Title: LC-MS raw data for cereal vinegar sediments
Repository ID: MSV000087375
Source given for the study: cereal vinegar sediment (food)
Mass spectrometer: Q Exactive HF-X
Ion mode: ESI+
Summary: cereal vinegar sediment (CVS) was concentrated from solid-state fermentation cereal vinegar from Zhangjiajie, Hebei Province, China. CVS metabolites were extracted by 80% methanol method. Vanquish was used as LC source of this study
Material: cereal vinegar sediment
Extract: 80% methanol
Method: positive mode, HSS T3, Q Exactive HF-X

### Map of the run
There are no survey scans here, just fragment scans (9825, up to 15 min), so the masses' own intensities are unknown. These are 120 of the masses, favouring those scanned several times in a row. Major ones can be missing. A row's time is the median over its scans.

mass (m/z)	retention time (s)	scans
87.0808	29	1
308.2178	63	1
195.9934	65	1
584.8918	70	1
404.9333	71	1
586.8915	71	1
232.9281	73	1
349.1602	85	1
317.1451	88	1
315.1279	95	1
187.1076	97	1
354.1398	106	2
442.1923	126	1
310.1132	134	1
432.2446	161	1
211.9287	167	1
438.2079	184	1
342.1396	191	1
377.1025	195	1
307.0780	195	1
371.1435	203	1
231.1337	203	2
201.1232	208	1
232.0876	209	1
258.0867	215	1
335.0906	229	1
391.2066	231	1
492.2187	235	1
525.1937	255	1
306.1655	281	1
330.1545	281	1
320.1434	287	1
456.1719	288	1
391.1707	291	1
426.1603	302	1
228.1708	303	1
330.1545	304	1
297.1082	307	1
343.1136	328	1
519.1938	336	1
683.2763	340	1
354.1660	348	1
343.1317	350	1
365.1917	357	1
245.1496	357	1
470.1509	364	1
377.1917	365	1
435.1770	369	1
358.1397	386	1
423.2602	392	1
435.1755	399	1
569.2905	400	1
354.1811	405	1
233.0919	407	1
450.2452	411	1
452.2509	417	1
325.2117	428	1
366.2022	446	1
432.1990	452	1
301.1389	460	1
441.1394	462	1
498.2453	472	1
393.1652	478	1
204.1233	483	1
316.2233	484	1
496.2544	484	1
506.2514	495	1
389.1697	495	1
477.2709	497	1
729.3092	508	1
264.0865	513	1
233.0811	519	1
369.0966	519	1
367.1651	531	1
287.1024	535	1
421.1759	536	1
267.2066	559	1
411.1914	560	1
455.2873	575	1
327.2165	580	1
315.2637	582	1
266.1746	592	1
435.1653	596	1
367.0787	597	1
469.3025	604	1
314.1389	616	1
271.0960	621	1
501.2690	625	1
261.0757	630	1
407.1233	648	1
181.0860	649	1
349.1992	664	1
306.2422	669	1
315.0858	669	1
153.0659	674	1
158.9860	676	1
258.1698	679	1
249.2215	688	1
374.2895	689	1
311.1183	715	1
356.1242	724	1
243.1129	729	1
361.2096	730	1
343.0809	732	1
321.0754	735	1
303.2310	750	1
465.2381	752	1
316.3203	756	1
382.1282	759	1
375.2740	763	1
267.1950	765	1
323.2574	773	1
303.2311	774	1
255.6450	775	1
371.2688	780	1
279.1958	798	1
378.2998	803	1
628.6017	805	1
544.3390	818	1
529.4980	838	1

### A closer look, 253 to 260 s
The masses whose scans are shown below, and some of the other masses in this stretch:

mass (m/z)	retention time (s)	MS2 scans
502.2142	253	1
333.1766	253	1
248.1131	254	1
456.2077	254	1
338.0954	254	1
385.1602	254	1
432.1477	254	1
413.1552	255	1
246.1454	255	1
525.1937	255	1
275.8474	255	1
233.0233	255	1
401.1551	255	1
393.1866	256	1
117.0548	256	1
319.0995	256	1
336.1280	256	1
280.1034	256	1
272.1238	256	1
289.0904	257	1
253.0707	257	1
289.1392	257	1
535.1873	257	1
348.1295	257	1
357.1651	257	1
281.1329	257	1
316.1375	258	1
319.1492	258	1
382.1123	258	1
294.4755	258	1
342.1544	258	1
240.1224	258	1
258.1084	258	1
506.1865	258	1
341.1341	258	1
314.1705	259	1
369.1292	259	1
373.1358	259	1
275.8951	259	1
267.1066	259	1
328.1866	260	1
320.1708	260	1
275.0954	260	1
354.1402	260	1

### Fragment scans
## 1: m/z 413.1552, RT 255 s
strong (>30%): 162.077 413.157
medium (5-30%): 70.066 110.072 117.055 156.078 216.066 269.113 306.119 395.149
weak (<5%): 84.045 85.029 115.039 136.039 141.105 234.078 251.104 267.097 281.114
Best ion formula, uncertain: C18H25N2O9+. Another ion of the same compound would help confirm this.
Assigned peaks:
70.066 = C4H8N+
84.045 = C4H6NO+
85.029 = C4H5O2+
115.039 = C5H7O3+
117.055 = C5H9O3+
136.039 = C7H6NO2+
162.077 = C6H12NO4+
216.066 = C12H10NO3+
251.104 = C12H15N2O4+
269.113 = C12H17N2O5+
281.114 = C13H17N2O5+
306.119 = C12H20NO8+
413.157 = C18H25N2O9+ precursor

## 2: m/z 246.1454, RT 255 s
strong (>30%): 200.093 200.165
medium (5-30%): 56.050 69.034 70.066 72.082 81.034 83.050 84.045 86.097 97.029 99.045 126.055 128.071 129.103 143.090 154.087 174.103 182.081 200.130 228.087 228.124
Fragments with one fitting formula: 154.087 C8H12NO2+, 129.103 C6H13N2O+, 128.071 C6H10NO2+, 126.055 C6H8NO2+, 99.045 C5H7O2+, 97.029 C5H5O2+, 86.097 C5H12N+, 84.045 C4H6NO+, 83.050 C5H7O+, 81.034 C5H5O+, 72.082 C4H10N+, 70.066 C4H8N+, 69.034 C4H5O+. Commonly read as 84.045 (glutamate or glutamine fragment), 70.066 (proline immonium), though other structures fit.

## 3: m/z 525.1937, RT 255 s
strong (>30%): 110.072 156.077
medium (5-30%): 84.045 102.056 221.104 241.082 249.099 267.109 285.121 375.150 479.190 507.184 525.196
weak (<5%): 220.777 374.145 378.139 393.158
Composition C21H29N6O10+; not identified further. Likely class: Polypeptides.
Assigned peaks:
84.045 = C4H6NO+
102.056 = C4H8NO2+
110.072 = C5H8N3+
156.077 = C6H10N3O2+
249.099 = C11H13N4O3+
285.121 = C11H17N4O5+
375.150 = C9H23N6O10+
479.190 = C20H27N6O8+ (loss of CH2O2)
507.184 = C21H27N6O9+ (loss of H2O)
525.196 = C21H29N6O10+ precursor

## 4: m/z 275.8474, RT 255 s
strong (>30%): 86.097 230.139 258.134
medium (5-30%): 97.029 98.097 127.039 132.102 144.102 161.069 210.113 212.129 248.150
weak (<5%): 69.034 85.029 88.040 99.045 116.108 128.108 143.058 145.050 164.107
Unassigned.

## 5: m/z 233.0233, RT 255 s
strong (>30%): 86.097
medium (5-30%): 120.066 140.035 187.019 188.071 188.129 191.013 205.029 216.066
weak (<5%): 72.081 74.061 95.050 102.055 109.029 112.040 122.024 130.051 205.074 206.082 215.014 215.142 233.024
Precursor loses CO to 205.029. Fragments with one fitting formula: 140.035 C6H6NO3+.

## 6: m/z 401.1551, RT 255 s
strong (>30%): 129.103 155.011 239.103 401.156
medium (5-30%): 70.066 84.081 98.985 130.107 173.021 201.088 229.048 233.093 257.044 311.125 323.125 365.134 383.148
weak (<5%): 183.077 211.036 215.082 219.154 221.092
Precursor loses C6H10O5 to 239.103. Fragments with one fitting formula: 129.103 C6H13N2O+, 84.081 C5H10N+, 70.066 C4H8N+.

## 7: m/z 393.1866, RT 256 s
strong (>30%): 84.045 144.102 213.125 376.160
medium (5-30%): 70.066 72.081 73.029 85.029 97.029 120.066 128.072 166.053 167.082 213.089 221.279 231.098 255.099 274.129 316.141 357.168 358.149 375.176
Composition C16H29N2O9+; not identified further.
Assigned peaks:
70.066 = C4H8N+
72.081 = C4H10N+
73.029 = C3H5O2+
84.045 = C4H6NO+
85.029 = C4H5O2+
97.029 = C5H5O2+
120.066 = C4H10NO3+
128.072 = C6H10NO2+
144.102 = C7H14NO2+
166.053 = C11H6N2+•
167.082 = C8H11N2O2+
213.089 = C9H13N2O4+
213.125 = C10H17N2O3+
231.098 = C9H15N2O5+
274.129 = C12H20NO6+
316.141 = C14H22NO7+ (loss of C2H7NO2)
357.168 = C16H25N2O7+ (loss of 2 H2O)
376.160 = C16H26NO9+ (loss of NH3)

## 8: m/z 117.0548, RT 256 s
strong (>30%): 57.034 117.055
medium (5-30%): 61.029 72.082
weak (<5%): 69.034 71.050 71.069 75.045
Likely formula C5H8O3 ([M+H]+, ion C5H9O3+).
Assigned peaks:
57.034 = C3H5O+ (loss of C2H4O2)
61.029 = C2H5O2+ (loss of C3H4O)
117.055 = C5H9O3+ precursor

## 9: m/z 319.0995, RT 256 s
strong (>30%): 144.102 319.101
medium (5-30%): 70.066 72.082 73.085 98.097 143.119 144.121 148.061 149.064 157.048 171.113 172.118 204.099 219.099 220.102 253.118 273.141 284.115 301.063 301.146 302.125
Precursor loses C6H10O5 to 157.048. Fragments with one fitting formula: 98.097 C6H12N+, 72.082 C4H10N+, 70.066 C4H8N+. Commonly read as 70.066 (proline immonium), though other structures fit.

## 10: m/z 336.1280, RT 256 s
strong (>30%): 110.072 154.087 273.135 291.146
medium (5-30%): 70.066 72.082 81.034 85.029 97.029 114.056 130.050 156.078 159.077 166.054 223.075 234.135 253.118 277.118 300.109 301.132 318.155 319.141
Fragments with one fitting formula: 159.077 C6H11N2O3+, 156.078 C6H10N3O2+, 154.087 C8H12NO2+, 130.050 C5H8NO3+, 114.056 C5H8NO2+, 110.072 C5H8N3+, 97.029 C5H5O2+, 85.029 C4H5O2+, 81.034 C5H5O+, 72.082 C4H10N+, 70.066 C4H8N+. Commonly read as 110.072 (histidine immonium), though other structures fit.

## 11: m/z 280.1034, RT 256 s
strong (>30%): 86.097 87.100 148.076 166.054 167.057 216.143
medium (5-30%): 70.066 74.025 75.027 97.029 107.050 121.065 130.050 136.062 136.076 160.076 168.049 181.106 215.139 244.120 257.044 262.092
Ranked ion formulas (unconfirmed): C11H22NO3S2+, score 0.84. Top candidate: [M+H]+ of C11H21NO3S2. If C11H22NO3S2+: fragments: 216.143 C11H22NOS+, 181.106 C11H17S+, 168.049 C8H10NOS+, 167.057 C6H15OS2+, 166.054 C5H12NO3S+, 148.076 C9H10NO+, 136.076 C8H10NO+, 130.050 C5H8NO3+, 121.065 C8H9O+, 107.050 C7H7O+, 97.029 C5H5O2+, 86.097 C5H12N+, 75.027 C3H7S+, 74.025 C2H4NO2+, 70.066 C4H8N+.

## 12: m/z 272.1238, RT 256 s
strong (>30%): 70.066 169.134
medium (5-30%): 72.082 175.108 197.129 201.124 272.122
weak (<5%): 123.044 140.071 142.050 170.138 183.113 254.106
Likely formula C11H17N3O5 ([M+H]+, ion C11H18N3O5+).
Assigned peaks:
70.066 = C4H8N+
72.082 = C4H10N+
169.134 = C9H17N2O+
175.108 = C7H15N2O3+ (loss of C4H3NO2)
183.113 = C9H15N2O2+ (loss of C2H3NO3)
197.129 = C10H17N2O2+ (loss of CHNO3)
201.124 = C9H17N2O3+ (loss of C2HNO2)
272.122 = C11H18N3O5+ precursor

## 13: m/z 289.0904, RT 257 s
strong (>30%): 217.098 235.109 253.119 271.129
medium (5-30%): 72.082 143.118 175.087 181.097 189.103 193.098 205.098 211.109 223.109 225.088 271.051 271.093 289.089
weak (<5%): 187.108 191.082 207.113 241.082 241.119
Fragments with one fitting formula: 72.082 C4H10N+.

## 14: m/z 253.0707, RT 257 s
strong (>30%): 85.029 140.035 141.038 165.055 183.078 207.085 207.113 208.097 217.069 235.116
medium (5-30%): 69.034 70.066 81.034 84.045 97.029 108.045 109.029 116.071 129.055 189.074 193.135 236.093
Fragments with one fitting formula: 129.055 C6H9O3+, 116.071 C5H10NO2+, 109.029 C6H5O2+, 108.045 C6H6NO+, 97.029 C5H5O2+, 85.029 C4H5O2+, 84.045 C4H6NO+, 81.034 C5H5O+, 70.066 C4H8N+, 69.034 C4H5O+. Commonly read as 84.045 (glutamate or glutamine fragment), 70.066 (proline immonium), though other structures fit.

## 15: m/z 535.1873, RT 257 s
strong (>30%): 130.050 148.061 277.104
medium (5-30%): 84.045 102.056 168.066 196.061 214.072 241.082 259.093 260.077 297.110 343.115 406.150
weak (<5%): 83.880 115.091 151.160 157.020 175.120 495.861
Likely formula C20H30N4O13 ([M+H]+, ion C20H31N4O13+). Likely class: Carboxylic acids and derivatives.
Structure candidates for C20H30N4O13 [M+H]+, most likely first:
NC(CCC(=O)NC(CCC(=O)NC(CCC(=O)NC(CCC(=O)O)C(=O)O)C(=O)O)C(=O)O)C(=O)O (in silico) (0.15)
NC(CCC(=O)NC(CCC(=O)NC(CCC(=O)O)C(=O)NC(CCC(=O)O)C(=O)O)C(=O)O)C(=O)O (0.14)
NC(CCC(=O)NC(CCC(=O)O)C(=O)NC(CCC(=O)NC(CCC(=O)O)C(=O)O)C(=O)O)C(=O)O (0.10)
none of these (0.61)
Assigned peaks:
84.045 = C4H6NO+
102.056 = C4H8NO2+
130.050 = C5H8NO3+
148.061 = C5H10NO4+
168.066 = C8H10NO3+
175.120 = C6H15N4O2+
196.061 = C9H10NO4+
214.072 = C9H12NO5+
241.082 = C10H13N2O5+
259.093 = C10H15N2O6+
260.077 = C10H14NO7+
277.104 = C10H17N2O7+
297.110 = C13H17N2O6+
343.115 = C14H19N2O8+

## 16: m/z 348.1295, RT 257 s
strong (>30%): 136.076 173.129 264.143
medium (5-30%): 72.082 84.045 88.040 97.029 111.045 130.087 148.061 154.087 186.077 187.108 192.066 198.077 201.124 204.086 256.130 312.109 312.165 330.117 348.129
Precursor loses 2 H2O to 312.109. Fragments with one fitting formula: 173.129 C8H17N2O2+, 154.087 C8H12NO2+, 136.076 C8H10NO+, 130.087 C6H12NO2+, 111.045 C6H7O2+, 97.029 C5H5O2+, 88.040 C3H6NO2+, 84.045 C4H6NO+, 72.082 C4H10N+. Commonly read as 136.076 (tyrosine immonium), though other structures fit.

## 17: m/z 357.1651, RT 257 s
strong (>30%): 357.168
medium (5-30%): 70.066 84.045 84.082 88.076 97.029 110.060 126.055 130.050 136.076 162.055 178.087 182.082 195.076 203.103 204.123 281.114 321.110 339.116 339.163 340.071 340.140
Best ion formula, uncertain: C16H25N2O7+.
Assigned peaks:
70.066 = C4H8N+
84.045 = C4H6NO+
84.082 = C5H10N+
88.076 = C4H10NO+
97.029 = C5H5O2+
110.060 = C6H8NO+
126.055 = C6H8NO2+
130.050 = C5H8NO3+
136.076 = C8H10NO+
162.055 = C9H8NO2+
178.087 = C10H12NO2+
182.082 = C9H12NO3+
203.103 = C8H15N2O4+
204.123 = C9H18NO4+
281.114 = C13H17N2O5+ (loss of C3H8O2)
340.140 = C16H22NO7+ (loss of NH3)
357.168 = C16H25N2O7+ precursor

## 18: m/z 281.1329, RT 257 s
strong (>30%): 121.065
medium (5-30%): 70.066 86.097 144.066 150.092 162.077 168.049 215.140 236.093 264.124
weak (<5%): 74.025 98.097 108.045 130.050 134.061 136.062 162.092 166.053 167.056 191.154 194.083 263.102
Fragments with one fitting formula: 150.092 C9H12NO+, 121.065 C8H9O+, 86.097 C5H12N+, 70.066 C4H8N+. Commonly read as 86.097 (leucine or isoleucine immonium), though other structures fit.

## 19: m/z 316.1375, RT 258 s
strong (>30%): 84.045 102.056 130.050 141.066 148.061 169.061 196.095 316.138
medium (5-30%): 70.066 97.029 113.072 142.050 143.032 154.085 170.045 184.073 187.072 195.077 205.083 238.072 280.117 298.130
Ranked ion formulas (unconfirmed): C8H23N5O6P+, score 0.41. Precursor loses C6H10O5 to 154.085. Fragments with one fitting formula: 169.061 C7H9N2O3+, 141.066 C6H9N2O2+, 130.050 C5H8NO3+, 113.072 C5H9N2O+, 102.056 C4H8NO2+, 97.029 C5H5O2+, 84.045 C4H6NO+, 70.066 C4H8N+. Commonly read as 84.045 (glutamate or glutamine fragment), though other structures fit.

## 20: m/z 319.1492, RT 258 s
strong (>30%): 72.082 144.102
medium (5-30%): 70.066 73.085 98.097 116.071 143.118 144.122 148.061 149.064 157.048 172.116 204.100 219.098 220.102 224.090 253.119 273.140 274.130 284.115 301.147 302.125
Likely formula C13H22N2O7 ([M+H]+, ion C13H23N2O7+). Likely class: Carboxylic acids and derivatives.
Assigned peaks:
70.066 = C4H8N+
72.082 = C4H10N+
98.097 = C6H12N+
116.071 = C5H10NO2+
143.118 = C7H15N2O+
144.102 = C7H14NO2+
148.061 = C5H10NO4+
219.098 = C8H15N2O5+
253.119 = C12H17N2O4+
274.130 = C12H20NO6+ (loss of CH3NO)
284.115 = C13H18NO6+ (loss of H2O + NH3)
302.125 = C13H20NO7+ (loss of NH3)

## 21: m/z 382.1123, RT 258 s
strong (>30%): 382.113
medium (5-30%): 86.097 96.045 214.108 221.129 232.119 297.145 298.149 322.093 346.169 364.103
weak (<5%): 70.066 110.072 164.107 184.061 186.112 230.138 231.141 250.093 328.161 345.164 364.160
Best ion formula, uncertain: C15H21NNaO9+.
Assigned peaks:
70.066 = C4H8N+
86.097 = C5H12N+
96.045 = C5H6NO+
164.107 = C10H14NO+
184.061 = C8H10NO4+
214.108 = C10H16NO4+
232.119 = C10H18NO5+
250.093 = C9H16NO7+
322.093 = C15H16NO7+
364.103 = C15H19NNaO8+ (loss of H2O)
382.113 = C15H21NNaO9+ precursor

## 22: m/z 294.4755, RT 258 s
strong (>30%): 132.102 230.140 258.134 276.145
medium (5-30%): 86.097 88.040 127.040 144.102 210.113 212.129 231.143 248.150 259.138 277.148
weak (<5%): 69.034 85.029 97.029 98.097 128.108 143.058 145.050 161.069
Fragments with one fitting formula: 88.040 C3H6NO2+, 86.097 C5H12N+. Commonly read as 86.097 (leucine or isoleucine immonium), though other structures fit.

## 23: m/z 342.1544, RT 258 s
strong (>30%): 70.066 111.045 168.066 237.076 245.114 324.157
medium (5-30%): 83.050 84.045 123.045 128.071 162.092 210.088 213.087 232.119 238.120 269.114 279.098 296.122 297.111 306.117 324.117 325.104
Precursor loses C6H12O6 to 162.092. Fragments with one fitting formula: 168.066 C8H10NO3+, 128.071 C6H10NO2+, 123.045 C7H7O2+, 111.045 C6H7O2+, 84.045 C4H6NO+, 83.050 C5H7O+, 70.066 C4H8N+. Commonly read as 84.045 (glutamate or glutamine fragment), 70.066 (proline immonium), though other structures fit.

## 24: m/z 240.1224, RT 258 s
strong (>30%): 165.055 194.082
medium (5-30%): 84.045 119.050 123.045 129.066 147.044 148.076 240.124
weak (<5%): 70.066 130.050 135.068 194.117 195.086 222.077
[M+H]+ of C12H17NO4; a weak lead is 3-(4-hydroxyphenyl)-2-(2-hydroxypropylamino)propanoic acid, CC(O)CNC(Cc1ccc(O)cc1)C(=O)O or something close to it. Likely class: Carboxylic acids and derivatives.
Structure candidates for C12H17NO4 [M+H]+, most likely first:
3-(4-hydroxyphenyl)-2-(2-hydroxypropylamino)propanoic acid, CC(O)CNC(Cc1ccc(O)cc1)C(=O)O (0.26)
CC(CO)NC(Cc1ccc(O)cc1)C(=O)O (0.21)
3-(4-hydroxyphenyl)-2-(3-hydroxypropylamino)propanoic acid, O=C(O)C(Cc1ccc(O)cc1)NCCCO (0.06)
none of these (0.47)
Assigned peaks:
84.045 = C4H6NO+
119.050 = C8H7O+
123.045 = C7H7O2+
130.050 = C5H8NO3+
147.044 = C9H7O2+
148.076 = C9H10NO+ (loss of C3H8O3)
165.055 = C9H9O3+ (loss of C3H9NO)
194.082 = C10H12NO3+ (loss of C2H6O)
240.124 = C12H18NO4+ precursor

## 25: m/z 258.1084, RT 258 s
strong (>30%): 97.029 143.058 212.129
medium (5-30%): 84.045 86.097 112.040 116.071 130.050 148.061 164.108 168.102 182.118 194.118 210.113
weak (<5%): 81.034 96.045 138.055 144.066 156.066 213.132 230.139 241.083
Best ion formula, uncertain: C10H16N3O5+.

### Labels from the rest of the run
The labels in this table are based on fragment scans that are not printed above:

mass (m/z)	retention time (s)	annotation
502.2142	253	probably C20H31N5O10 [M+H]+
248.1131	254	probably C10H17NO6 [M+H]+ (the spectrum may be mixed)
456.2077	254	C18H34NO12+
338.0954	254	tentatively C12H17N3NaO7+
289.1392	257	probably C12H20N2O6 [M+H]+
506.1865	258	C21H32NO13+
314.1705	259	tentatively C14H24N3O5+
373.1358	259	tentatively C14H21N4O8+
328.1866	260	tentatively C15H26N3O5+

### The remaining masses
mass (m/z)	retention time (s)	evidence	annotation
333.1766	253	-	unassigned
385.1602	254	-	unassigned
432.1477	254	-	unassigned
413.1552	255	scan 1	tentatively C18H25N2O9+
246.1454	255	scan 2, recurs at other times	unassigned (perhaps background, or a peak's tail)
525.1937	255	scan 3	C21H29N6O10+
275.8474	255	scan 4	unassigned
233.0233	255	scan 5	unassigned
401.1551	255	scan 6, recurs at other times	unassigned (perhaps background, or a peak's tail)
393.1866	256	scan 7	C16H29N2O9+
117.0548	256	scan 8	probably C5H8O3 [M+H]+
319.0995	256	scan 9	unassigned
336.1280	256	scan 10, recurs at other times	unassigned (perhaps background, or a peak's tail)
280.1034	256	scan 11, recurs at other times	unassigned (perhaps background, or a peak's tail)
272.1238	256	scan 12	probably C11H17N3O5 [M+H]+
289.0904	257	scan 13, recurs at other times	unassigned (perhaps background, or a peak's tail)
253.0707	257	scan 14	unassigned
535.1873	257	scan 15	probably C20H30N4O13 [M+H]+
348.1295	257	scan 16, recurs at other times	unassigned (perhaps background, or a peak's tail)
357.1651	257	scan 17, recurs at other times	tentatively C16H25N2O7+ (perhaps background, or a peak's tail)
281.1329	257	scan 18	unassigned
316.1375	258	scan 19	unassigned
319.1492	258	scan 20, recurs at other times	probably C13H22N2O7 [M+H]+ (perhaps background, or a peak's tail)
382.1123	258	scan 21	tentatively C15H21NNaO9+
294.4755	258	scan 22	unassigned
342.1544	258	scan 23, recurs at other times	unassigned (perhaps background, or a peak's tail)
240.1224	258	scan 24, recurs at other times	tentatively 3-(4-hydroxyphenyl)-2-(2-hydroxypropylamino)propanoic acid or an isomer, C12H17NO4 [M+H]+ (perhaps background, or a peak's tail)
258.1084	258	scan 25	tentatively C10H16N3O5+
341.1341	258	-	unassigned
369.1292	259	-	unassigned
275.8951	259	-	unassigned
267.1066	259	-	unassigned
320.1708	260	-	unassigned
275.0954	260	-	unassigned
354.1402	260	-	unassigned